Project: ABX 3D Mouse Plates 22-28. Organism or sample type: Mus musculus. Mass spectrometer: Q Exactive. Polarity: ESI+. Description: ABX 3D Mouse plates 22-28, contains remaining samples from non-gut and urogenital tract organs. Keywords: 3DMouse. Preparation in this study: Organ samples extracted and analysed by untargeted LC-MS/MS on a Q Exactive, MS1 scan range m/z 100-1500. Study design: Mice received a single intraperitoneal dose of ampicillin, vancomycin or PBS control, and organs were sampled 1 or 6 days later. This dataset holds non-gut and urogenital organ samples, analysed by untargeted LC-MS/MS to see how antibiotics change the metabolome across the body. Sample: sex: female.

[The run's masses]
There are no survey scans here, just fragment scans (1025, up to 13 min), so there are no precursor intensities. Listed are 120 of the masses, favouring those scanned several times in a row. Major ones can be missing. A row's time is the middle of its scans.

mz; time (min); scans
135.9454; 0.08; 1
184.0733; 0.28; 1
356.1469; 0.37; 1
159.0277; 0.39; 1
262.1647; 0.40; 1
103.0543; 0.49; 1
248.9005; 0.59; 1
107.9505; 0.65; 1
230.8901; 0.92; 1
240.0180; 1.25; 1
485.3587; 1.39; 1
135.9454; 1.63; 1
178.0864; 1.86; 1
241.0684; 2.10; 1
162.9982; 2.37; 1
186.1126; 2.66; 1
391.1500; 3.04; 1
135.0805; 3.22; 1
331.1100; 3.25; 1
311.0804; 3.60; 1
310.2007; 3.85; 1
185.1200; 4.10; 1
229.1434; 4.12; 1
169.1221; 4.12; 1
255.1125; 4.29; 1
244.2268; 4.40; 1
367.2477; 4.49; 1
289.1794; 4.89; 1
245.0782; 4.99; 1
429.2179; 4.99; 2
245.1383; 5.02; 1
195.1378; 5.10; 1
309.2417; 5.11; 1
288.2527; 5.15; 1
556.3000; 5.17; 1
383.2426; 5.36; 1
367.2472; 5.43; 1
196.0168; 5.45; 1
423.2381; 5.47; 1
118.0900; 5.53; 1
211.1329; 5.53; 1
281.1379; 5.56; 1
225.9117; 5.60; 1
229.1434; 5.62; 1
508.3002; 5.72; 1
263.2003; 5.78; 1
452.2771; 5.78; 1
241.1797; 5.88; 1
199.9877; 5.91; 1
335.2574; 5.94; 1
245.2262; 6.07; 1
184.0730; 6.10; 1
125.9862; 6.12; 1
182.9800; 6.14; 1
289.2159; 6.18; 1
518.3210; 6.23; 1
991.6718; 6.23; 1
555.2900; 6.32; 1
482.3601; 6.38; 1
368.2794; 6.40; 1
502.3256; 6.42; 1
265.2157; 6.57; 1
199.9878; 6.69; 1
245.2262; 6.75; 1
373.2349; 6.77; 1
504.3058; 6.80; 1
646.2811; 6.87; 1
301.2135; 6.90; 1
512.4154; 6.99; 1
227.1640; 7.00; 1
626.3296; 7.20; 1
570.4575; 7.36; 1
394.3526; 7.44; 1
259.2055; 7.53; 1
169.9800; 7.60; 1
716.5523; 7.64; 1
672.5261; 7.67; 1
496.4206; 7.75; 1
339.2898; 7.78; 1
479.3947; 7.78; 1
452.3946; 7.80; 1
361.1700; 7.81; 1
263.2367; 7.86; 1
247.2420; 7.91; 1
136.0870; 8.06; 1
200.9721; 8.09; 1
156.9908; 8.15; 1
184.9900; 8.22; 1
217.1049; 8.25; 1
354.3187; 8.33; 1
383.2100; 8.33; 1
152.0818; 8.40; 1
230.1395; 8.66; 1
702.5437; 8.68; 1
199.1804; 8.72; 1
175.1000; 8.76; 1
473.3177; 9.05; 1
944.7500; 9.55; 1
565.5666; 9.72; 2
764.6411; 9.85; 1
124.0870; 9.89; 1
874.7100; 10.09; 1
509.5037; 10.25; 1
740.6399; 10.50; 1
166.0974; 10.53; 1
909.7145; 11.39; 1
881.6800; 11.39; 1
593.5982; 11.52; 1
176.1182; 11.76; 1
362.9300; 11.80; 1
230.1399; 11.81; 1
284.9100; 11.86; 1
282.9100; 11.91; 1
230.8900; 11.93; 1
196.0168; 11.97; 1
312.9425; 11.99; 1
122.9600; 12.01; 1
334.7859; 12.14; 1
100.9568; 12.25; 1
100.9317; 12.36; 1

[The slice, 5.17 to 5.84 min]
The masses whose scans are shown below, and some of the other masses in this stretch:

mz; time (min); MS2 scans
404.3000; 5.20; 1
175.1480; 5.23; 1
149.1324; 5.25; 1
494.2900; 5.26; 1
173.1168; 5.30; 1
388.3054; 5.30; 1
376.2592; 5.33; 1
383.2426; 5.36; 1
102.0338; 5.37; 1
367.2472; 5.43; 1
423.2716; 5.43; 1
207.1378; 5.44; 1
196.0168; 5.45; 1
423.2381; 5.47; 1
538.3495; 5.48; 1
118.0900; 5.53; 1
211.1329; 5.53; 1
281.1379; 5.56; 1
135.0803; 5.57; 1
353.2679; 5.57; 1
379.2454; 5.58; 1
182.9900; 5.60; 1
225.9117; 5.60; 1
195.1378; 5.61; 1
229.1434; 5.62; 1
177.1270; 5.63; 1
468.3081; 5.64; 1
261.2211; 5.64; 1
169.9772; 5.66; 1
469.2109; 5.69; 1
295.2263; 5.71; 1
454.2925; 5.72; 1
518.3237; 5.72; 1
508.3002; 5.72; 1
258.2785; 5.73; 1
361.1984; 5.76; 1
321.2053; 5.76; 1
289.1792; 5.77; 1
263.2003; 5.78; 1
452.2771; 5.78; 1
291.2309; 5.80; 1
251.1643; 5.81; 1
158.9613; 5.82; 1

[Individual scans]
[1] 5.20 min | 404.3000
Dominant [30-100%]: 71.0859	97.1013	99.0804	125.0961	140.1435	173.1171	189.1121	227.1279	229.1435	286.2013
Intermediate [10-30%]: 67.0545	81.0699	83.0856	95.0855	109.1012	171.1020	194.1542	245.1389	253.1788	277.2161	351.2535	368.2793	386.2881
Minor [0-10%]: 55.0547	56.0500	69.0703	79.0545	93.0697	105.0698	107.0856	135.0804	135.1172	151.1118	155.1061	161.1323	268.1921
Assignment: Best ion formula, uncertain: C21H42NO6+.
Fragment ions:
  55.0547 C4H7+
  56.0500 C3H6N+
  67.0545 C5H7+
  69.0703 C5H9+
  71.0859 C5H11+
  79.0545 C6H7+
  81.0699 C6H9+
  83.0856 C6H11+
  93.0697 C7H9+
  95.0855 C7H11+
  97.1013 C7H13+
  99.0804 C6H11O+
  105.0698 C8H9+
  107.0856 C8H11+
  109.1012 C8H13+
  125.0961 C8H13O+
  135.0804 C9H11O+
  135.1172 C10H15+
  140.1435 C9H18N+
  151.1118 C10H15O+
  155.1061 C9H15O2+
  161.1323 C12H17+
  171.1020 C9H15O3+
  173.1171 C9H17O3+
  189.1121 C9H17O4+
  194.1542 C12H20NO+
  229.1435 C12H21O4+ loss of C9H21NO2
  245.1389 C12H21O5+ loss of C9H21NO
  277.2161 C18H29O2+
  286.2013 C15H28NO4+ loss of C6H14O2
  351.2535 C21H35O4+ loss of 2 H2O + NH3
  368.2793 C21H38NO4+ loss of 2 H2O

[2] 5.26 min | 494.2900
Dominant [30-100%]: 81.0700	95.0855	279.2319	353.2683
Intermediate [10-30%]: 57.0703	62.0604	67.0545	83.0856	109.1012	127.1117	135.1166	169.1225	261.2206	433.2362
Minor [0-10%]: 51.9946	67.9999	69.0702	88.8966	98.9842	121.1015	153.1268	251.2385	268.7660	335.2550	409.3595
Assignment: Lipid PE 18:1 (C23H44NO8P, [M+H]+); chains and positions are not fixed.
Fragment ions:
  57.0703 C4H9+
  62.0604 C2H8NO+
  67.0545 C5H7+
  69.0702 C5H9+
  81.0700 C6H9+
  83.0856 C6H11+
  95.0855 C7H11+
  98.9842 H4O4P+
  109.1012 C8H13+
  121.1015 C9H13+
  127.1117 C8H15O+
  135.1166 C10H15+
  153.1268 C10H17O+
  169.1225 C10H17O2+
  261.2206 C18H29O+
  279.2319 C18H31O2+
  353.2683 C21H37O4+ loss of C2H8NO4P
  433.2362 C21H38O7P+ loss of C2H7NO

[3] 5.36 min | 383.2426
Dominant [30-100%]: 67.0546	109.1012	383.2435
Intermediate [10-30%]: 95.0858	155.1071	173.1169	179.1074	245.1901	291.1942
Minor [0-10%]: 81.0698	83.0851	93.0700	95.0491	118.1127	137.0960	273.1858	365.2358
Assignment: Best ion formula, uncertain: C21H35O6+. This ion alone may not settle the call.
Fragment ions:
  67.0546 C5H7+
  81.0698 C6H9+
  83.0851 C6H11+
  93.0700 C7H9+
  95.0491 C6H7O+
  95.0858 C7H11+
  109.1012 C8H13+
  137.0960 C9H13O+
  155.1071 C9H15O2+
  173.1169 C9H17O3+
  179.1074 C11H15O2+
  245.1901 C17H25O+ loss of C4H10O5
  273.1858 C18H25O2+
  291.1942 C18H27O3+ loss of C3H8O3
  383.2435 C21H35O6+ precursor

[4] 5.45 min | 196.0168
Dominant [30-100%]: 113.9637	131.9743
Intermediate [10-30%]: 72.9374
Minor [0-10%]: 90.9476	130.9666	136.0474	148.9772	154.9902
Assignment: Likely inorganic or metal-containing ion.

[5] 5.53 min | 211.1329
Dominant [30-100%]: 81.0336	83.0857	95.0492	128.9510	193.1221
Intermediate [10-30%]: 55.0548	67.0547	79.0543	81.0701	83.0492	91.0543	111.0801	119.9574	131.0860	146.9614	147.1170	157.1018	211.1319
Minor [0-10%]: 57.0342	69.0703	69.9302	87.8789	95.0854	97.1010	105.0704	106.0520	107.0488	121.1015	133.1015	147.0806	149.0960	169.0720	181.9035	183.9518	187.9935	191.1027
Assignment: Composition C12H19O3+; not identified further.
Fragment ions:
  55.0548 C4H7+ loss of C8H12O3
  57.0342 C3H5O+ loss of C9H14O2
  67.0547 C5H7+ loss of C7H12O3
  69.0703 C5H9+ loss of C7H10O3
  79.0543 C6H7+ loss of C6H12O3
  81.0336 C5H5O+ loss of C7H14O2
  81.0701 C6H9+ loss of C6H10O3
  83.0492 C5H7O+ loss of C7H12O2
  83.0857 C6H11+ loss of C6H8O3
  91.0543 C7H7+ loss of C5H12O3
  95.0492 C6H7O+ loss of C6H12O2
  95.0854 C7H11+ loss of C5H8O3
  97.1010 C7H13+ loss of C5H6O3
  105.0704 C8H9+ loss of C4H10O3
  107.0488 C7H7O+ loss of C5H12O2
  111.0801 C7H11O+ loss of C5H8O2
  121.1015 C9H13+ loss of C3H6O3
  131.0860 C10H11+
  133.1015 C10H13+ loss of C2H6O3
  147.0806 C10H11O+
  147.1170 C11H15+ loss of CH2O2 + H2O
  149.0960 C10H13O+ loss of C2H6O2
  157.1018 C12H13+ loss of 3 H2O
  193.1221 C12H17O2+ loss of H2O
  211.1319 C12H19O3+ precursor

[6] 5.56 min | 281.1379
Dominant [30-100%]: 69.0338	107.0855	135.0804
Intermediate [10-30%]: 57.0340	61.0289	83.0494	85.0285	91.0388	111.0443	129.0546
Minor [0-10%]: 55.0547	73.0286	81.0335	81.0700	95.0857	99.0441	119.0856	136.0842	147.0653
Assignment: Composition C15H21O5+; not identified further.
Fragment ions:
  57.0340 C3H5O+
  61.0289 C2H5O2+
  69.0338 C4H5O+
  81.0335 C5H5O+
  83.0494 C5H7O+ loss of C10H14O4
  85.0285 C4H5O2+ loss of C11H16O3
  91.0388 C3H7O3+ loss of C12H14O2
  107.0855 C8H11+ loss of C7H10O5
  111.0443 C6H7O2+ loss of C9H14O3
  119.0856 C9H11+ loss of C6H10O5
  129.0546 C6H9O3+ loss of C9H12O2
  135.0804 C9H11O+ loss of C6H10O4
  147.0653 C6H11O4+ loss of C9H10O
Candidates for C15H22O6 [M+H-H2O]+, with the chance of each:
  0.27 Cc1ccc(C2OC(CO)C(O)C(C(O)CO)O2)cc1C
  0.09 Cc1ccc(C2OCC(O)C(C(O)C(O)CO)O2)cc1C
  0.07 Cc1ccc(C2OCC(O)C(C(O)C(O)CO)O2)c(C)c1
  0.57 other

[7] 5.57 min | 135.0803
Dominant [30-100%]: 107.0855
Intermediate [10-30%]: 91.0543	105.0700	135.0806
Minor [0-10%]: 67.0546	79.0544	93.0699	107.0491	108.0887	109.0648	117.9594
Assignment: Composition C9H11O+; not identified further. Class: Benzene and substituted derivatives.
Fragment ions:
  79.0544 C6H7+ loss of C3H4O
  91.0543 C7H7+ loss of C2H4O
  105.0700 C8H9+ loss of CH2O
  107.0855 C8H11+ loss of CO
  135.0806 C9H11O+ precursor

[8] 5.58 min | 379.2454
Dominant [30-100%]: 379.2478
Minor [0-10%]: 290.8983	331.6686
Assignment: Best ion formula, uncertain: C20H36NaO5+. This ion alone may not settle the call.

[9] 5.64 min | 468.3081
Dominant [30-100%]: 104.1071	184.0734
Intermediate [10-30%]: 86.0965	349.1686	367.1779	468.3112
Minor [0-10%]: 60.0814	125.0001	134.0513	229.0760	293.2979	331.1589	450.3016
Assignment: Level 3: LPC 14:0 | C22H46NO7P | [M+H]+.
Fragment ions:
  60.0814 C3H10N+
  86.0965 C5H12N+
  104.1071 C5H14NO+
  125.0001 C2H6O4P+
  184.0734 C5H15NO4P+
  468.3112 C22H47NO7P+ precursor

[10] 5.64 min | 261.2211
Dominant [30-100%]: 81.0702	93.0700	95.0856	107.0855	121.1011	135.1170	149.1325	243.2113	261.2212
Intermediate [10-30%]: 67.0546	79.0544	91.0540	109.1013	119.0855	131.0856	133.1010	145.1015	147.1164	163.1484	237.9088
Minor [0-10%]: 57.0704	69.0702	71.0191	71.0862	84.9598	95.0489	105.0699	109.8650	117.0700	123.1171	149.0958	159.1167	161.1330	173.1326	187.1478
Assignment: Composition C18H29O+; not identified further.
Fragment ions:
  57.0704 C4H9+
  67.0546 C5H7+ loss of C13H22O
  69.0702 C5H9+ loss of C13H20O
  71.0862 C5H11+ loss of C13H18O
  79.0544 C6H7+ loss of C12H22O
  81.0702 C6H9+ loss of C12H20O
  91.0540 C7H7+ loss of C11H22O
  93.0700 C7H9+ loss of C11H20O
  95.0489 C6H7O+ loss of C12H22
  95.0856 C7H11+ loss of C11H18O
  105.0699 C8H9+ loss of C10H20O
  107.0855 C8H11+ loss of C10H18O
  109.1013 C8H13+ loss of C10H16O
  117.0700 C9H9+ loss of C9H20O
  119.0855 C9H11+ loss of C9H18O
  121.1011 C9H13+ loss of C9H16O
  123.1171 C9H15+ loss of C9H14O
  131.0856 C10H11+ loss of C8H18O
  133.1010 C10H13+ loss of C8H16O
  135.1170 C10H15+ loss of C8H14O
  145.1015 C11H13+ loss of C7H16O
  147.1164 C11H15+ loss of C7H14O
  149.0958 C10H13O+ loss of C8H16
  149.1325 C11H17+ loss of C7H12O
  159.1167 C12H15+ loss of C6H14O
  161.1330 C12H17+ loss of C6H12O
  163.1484 C12H19+ loss of C6H10O
  173.1326 C13H17+ loss of C5H12O
  187.1478 C14H19+ loss of C4H10O
  243.2113 C18H27+ loss of H2O
  261.2212 C18H29O+ precursor

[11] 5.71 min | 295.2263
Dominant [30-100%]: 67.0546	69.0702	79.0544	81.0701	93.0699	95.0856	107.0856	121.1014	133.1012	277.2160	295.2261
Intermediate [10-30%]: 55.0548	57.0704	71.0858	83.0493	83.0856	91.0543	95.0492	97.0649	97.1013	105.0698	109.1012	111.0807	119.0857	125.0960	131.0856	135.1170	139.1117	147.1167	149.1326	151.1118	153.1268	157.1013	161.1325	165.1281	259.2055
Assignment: Composition C18H31O3+; not identified further.
Fragment ions:
  55.0548 C4H7+
  57.0704 C4H9+
  67.0546 C5H7+
  69.0702 C5H9+
  71.0858 C5H11+
  79.0544 C6H7+
  81.0701 C6H9+
  83.0493 C5H7O+
  83.0856 C6H11+
  91.0543 C7H7+
  93.0699 C7H9+
  95.0492 C6H7O+
  95.0856 C7H11+
  97.0649 C6H9O+ loss of C12H22O2
  97.1013 C7H13+ loss of C11H18O3
  105.0698 C8H9+ loss of C10H22O3
  107.0856 C8H11+ loss of C10H20O3
  109.1012 C8H13+ loss of C10H18O3
  111.0807 C7H11O+ loss of C11H20O2
  119.0857 C9H11+ loss of C9H20O3
  121.1014 C9H13+ loss of C9H18O3
  125.0960 C8H13O+ loss of C10H18O2
  131.0856 C10H11+
  133.1012 C10H13+ loss of C8H18O3
  135.1170 C10H15+ loss of C8H16O3
  139.1117 C9H15O+ loss of C9H16O2
  147.1167 C11H15+ loss of C7H16O3
  149.1326 C11H17+ loss of C7H14O3
  151.1118 C10H15O+ loss of C8H16O2
  153.1268 C10H17O+ loss of C8H14O2
  157.1013 C12H13+
  161.1325 C12H17+ loss of C6H14O3
  165.1281 C11H17O+ loss of C7H14O2
  259.2055 C18H27O+ loss of 2 H2O
  277.2160 C18H29O2+ loss of H2O
  295.2261 C18H31O3+ precursor

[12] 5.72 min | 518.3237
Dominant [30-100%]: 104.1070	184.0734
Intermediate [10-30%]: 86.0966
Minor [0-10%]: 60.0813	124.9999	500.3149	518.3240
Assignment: Level 3: LPC 18:3 | C26H48NO7P | [M+H]+.
Fragment ions:
  60.0813 C3H10N+
  86.0966 C5H12N+
  104.1070 C5H14NO+
  124.9999 C2H6O4P+
  184.0734 C5H15NO4P+
  518.3240 C26H49NO7P+ precursor

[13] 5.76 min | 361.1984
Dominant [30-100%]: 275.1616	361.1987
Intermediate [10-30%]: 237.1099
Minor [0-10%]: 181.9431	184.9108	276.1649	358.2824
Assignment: Ion C19H30NaO5+, likely [M+Na]+ of C19H30O5; structure open.
Fragment ions:
  237.1099 C11H18NaO4+ loss of C8H12O
  275.1616 C15H24NaO3+ loss of C4H6O2
  361.1987 C19H30NaO5+ precursor

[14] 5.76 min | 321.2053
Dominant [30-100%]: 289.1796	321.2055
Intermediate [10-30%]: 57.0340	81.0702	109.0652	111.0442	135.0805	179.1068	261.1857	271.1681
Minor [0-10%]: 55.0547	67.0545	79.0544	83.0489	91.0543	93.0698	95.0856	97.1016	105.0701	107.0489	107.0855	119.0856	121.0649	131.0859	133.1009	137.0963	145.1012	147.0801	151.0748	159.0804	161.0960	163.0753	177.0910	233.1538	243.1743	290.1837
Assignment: Composition C19H29O4+; not identified further.
Fragment ions:
  55.0547 C4H7+
  57.0340 C3H5O+
  67.0545 C5H7+
  79.0544 C6H7+
  81.0702 C6H9+
  83.0489 C5H7O+
  91.0543 C7H7+
  93.0698 C7H9+
  95.0856 C7H11+
  107.0489 C7H7O+
  107.0855 C8H11+
  109.0652 C7H9O+
  111.0442 C6H7O2+
  119.0856 C9H11+
  121.0649 C8H9O+
  131.0859 C10H11+ loss of C9H18O4
  135.0805 C9H11O+ loss of C10H18O3
  137.0963 C9H13O+ loss of C10H16O3
  147.0801 C10H11O+ loss of C9H18O3
  151.0748 C9H11O2+ loss of C10H18O2
  159.0804 C11H11O+ loss of C8H18O3
  161.0960 C11H13O+ loss of C8H16O3
  163.0753 C10H11O2+ loss of C9H18O2
  179.1068 C11H15O2+ loss of C8H14O2
  233.1538 C15H21O2+ loss of C4H8O2
  243.1743 C17H23O+ loss of C2H6O3
  261.1857 C17H25O2+ loss of C2H4O2
  271.1681 C18H23O2+
  289.1796 C18H25O3+ loss of CH4O
  321.2055 C19H29O4+ precursor
Candidates for C19H28O4 [M+H]+, with the chance of each:
  0.11 CCC(=O)C=CC1=C(CCCCCCCC(=O)OC)C(=O)CC1
  0.08 CCC1=C(C=CC(=O)CCCCCCCC(=O)OC)CCC1=O
  0.81 other

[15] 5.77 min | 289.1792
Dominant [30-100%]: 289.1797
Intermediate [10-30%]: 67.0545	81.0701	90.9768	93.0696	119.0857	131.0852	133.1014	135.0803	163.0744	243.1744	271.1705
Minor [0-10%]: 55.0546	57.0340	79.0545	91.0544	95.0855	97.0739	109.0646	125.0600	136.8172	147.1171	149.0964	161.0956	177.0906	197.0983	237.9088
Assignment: Composition C18H25O3+; not identified further.
Fragment ions:
  55.0546 C4H7+
  57.0340 C3H5O+
  67.0545 C5H7+
  79.0545 C6H7+
  81.0701 C6H9+
  91.0544 C7H7+ loss of C11H18O3
  93.0696 C7H9+ loss of C11H16O3
  95.0855 C7H11+ loss of C11H14O3
  109.0646 C7H9O+ loss of C11H16O2
  119.0857 C9H11+ loss of C9H14O3
  125.0600 C7H9O2+ loss of C11H16O
  131.0852 C10H11+ loss of C8H14O3
  133.1014 C10H13+ loss of C8H12O3
  135.0803 C9H11O+ loss of C9H14O2
  147.1171 C11H15+ loss of C7H10O3
  149.0964 C10H13O+ loss of C8H12O2
  161.0956 C11H13O+ loss of C7H12O2
  177.0906 C11H13O2+ loss of C7H12O
  243.1744 C17H23O+ loss of CH2O2
  271.1705 C18H23O2+ loss of H2O
  289.1797 C18H25O3+ precursor

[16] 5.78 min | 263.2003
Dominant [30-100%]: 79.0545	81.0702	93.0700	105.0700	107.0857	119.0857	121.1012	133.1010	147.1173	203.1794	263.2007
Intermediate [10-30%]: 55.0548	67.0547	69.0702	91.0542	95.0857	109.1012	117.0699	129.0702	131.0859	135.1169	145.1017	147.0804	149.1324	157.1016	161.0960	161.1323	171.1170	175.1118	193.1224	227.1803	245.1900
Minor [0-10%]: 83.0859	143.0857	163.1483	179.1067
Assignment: Composition C17H27O2+; not identified further.
Fragment ions:
  55.0548 C4H7+
  67.0547 C5H7+ loss of C12H20O2
  69.0702 C5H9+ loss of C12H18O2
  79.0545 C6H7+ loss of C11H20O2
  81.0702 C6H9+ loss of C11H18O2
  83.0859 C6H11+ loss of C11H16O2
  91.0542 C7H7+ loss of C10H20O2
  93.0700 C7H9+ loss of C10H18O2
  95.0857 C7H11+ loss of C10H16O2
  105.0700 C8H9+ loss of C9H18O2
  107.0857 C8H11+ loss of C9H16O2
  109.1012 C8H13+ loss of C9H14O2
  117.0699 C9H9+ loss of C8H18O2
  119.0857 C9H11+ loss of C8H16O2
  121.1012 C9H13+ loss of C8H14O2
  129.0702 C10H9+
  131.0859 C10H11+ loss of C7H16O2
  133.1010 C10H13+ loss of C7H14O2
  135.1169 C10H15+ loss of C7H12O2
  143.0857 C11H11+
  145.1017 C11H13+ loss of C6H14O2
  147.0804 C10H11O+ loss of C7H16O
  147.1173 C11H15+ loss of C6H12O2
  149.1324 C11H17+ loss of C6H10O2
  161.0960 C11H13O+ loss of C6H14O
  161.1323 C12H17+ loss of C5H10O2
  163.1483 C12H19+ loss of C5H8O2
  175.1118 C12H15O+ loss of C5H12O
  179.1067 C11H15O2+ loss of C6H12
  193.1224 C12H17O2+ loss of C5H10
  203.1794 C15H23+ loss of C2H4O2
  227.1803 C17H23+ loss of 2 H2O
  245.1900 C17H25O+ loss of H2O
  263.2007 C17H27O2+ precursor

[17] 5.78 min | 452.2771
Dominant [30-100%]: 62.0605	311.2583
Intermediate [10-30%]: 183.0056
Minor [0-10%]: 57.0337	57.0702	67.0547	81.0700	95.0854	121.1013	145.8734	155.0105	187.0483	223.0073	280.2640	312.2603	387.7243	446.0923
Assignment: Level 3: LPE 16:1 | C21H42NO7P | [M+H]+.
Fragment ions:
  62.0605 C2H8NO+
  67.0547 C5H7+
  81.0700 C6H9+
  95.0854 C7H11+
  121.1013 C9H13+
  155.0105 C3H8O5P+
  183.0056 C4H8O6P+
  280.2640 C18H34NO+ loss of C3H9O6P
  311.2583 C19H35O3+ loss of C2H8NO4P

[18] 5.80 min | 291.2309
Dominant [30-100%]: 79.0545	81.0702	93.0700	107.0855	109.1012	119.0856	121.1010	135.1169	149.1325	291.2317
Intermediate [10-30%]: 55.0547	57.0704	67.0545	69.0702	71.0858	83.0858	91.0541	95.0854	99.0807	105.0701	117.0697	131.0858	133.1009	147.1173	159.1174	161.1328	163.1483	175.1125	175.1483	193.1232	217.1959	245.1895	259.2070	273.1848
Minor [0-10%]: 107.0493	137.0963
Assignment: Composition C19H31O2+; not identified further. Class: Fatty Acyls.
Fragment ions:
  55.0547 C4H7+
  57.0704 C4H9+
  67.0545 C5H7+
  69.0702 C5H9+
  71.0858 C5H11+
  79.0545 C6H7+
  81.0702 C6H9+
  83.0858 C6H11+
  91.0541 C7H7+
  93.0700 C7H9+ loss of C12H22O2
  95.0854 C7H11+ loss of C12H20O2
  99.0807 C6H11O+ loss of C13H20O
  105.0701 C8H9+ loss of C11H22O2
  107.0493 C7H7O+ loss of C12H24O
  107.0855 C8H11+ loss of C11H20O2
  109.1012 C8H13+ loss of C11H18O2
  117.0697 C9H9+ loss of C10H22O2
  119.0856 C9H11+ loss of C10H20O2
  121.1010 C9H13+ loss of C10H18O2
  131.0858 C10H11+ loss of C9H20O2
  133.1009 C10H13+ loss of C9H18O2
  135.1169 C10H15+ loss of C9H16O2
  137.0963 C9H13O+ loss of C10H18O
  147.1173 C11H15+ loss of C8H16O2
  149.1325 C11H17+ loss of C8H14O2
  159.1174 C12H15+ loss of C7H16O2
  161.1328 C12H17+ loss of C7H14O2
  163.1483 C12H19+ loss of C7H12O2
  175.1125 C12H15O+ loss of C7H16O
  175.1483 C13H19+ loss of C6H12O2
  193.1232 C12H17O2+ loss of C7H14
  217.1959 C16H25+ loss of C3H6O2
  245.1895 C17H25O+ loss of C2H6O
  259.2070 C18H27O+ loss of CH4O
  291.2317 C19H31O2+ precursor

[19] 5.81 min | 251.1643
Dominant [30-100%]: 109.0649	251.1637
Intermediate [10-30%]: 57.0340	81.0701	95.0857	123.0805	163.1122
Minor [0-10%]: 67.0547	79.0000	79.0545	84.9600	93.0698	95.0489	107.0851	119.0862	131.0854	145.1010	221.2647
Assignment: Composition C15H23O3+; not identified further.
Fragment ions:
  57.0340 C3H5O+ loss of C12H18O2
  67.0547 C5H7+ loss of C10H16O3
  79.0545 C6H7+ loss of C9H16O3
  81.0701 C6H9+ loss of C9H14O3
  93.0698 C7H9+ loss of C8H14O3
  95.0489 C6H7O+ loss of C9H16O2
  95.0857 C7H11+ loss of C8H12O3
  107.0851 C8H11+ loss of C7H12O3
  109.0649 C7H9O+ loss of C8H14O2
  119.0862 C9H11+ loss of C6H12O3
  123.0805 C8H11O+ loss of C7H12O2
  131.0854 C10H11+ loss of C5H12O3
  145.1010 C11H13+ loss of C4H10O3
  163.1122 C11H15O+ loss of C4H8O2
  251.1637 C15H23O3+ precursor

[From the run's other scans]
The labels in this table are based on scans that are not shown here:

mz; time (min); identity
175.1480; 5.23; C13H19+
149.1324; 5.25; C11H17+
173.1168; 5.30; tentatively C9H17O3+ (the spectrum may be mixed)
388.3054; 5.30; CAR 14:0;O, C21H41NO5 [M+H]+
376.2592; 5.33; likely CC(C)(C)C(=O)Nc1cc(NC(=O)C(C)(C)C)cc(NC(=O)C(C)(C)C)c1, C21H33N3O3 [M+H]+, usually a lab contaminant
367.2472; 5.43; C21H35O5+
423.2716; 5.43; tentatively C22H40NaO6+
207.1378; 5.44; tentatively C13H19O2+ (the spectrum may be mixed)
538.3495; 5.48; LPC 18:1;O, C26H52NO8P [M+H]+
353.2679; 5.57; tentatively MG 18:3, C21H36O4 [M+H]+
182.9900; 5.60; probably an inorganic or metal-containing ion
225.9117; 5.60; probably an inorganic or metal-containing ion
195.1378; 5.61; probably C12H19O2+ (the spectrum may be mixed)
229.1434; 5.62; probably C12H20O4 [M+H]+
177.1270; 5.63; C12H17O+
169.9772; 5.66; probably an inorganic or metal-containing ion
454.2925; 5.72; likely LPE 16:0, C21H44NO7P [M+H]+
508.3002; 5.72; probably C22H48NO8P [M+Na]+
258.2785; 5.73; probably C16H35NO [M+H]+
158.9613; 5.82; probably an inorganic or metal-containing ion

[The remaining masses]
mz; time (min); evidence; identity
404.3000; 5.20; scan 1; tentatively C21H42NO6+
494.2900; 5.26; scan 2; PE 18:1, C23H44NO8P [M+H]+
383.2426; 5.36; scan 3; tentatively C21H35O6+
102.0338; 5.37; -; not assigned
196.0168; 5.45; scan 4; probably an inorganic or metal-containing ion
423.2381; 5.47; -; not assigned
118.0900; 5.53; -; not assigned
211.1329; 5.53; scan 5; C12H19O3+
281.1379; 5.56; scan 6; C15H21O5+
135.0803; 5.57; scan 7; C9H11O+
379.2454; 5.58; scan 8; tentatively C20H36NaO5+
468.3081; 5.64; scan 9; LPC 14:0, C22H46NO7P [M+H]+
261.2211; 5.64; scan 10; C18H29O+
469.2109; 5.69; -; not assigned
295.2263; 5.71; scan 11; C18H31O3+
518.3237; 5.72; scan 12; LPC 18:3, C26H48NO7P [M+H]+
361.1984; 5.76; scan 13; probably C19H30O5 [M+Na]+
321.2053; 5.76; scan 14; C19H29O4+
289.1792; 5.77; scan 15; C18H25O3+
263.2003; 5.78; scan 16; C17H27O2+
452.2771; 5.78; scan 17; LPE 16:1, C21H42NO7P [M+H]+
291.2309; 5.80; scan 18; C19H31O2+
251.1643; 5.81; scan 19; C15H23O3+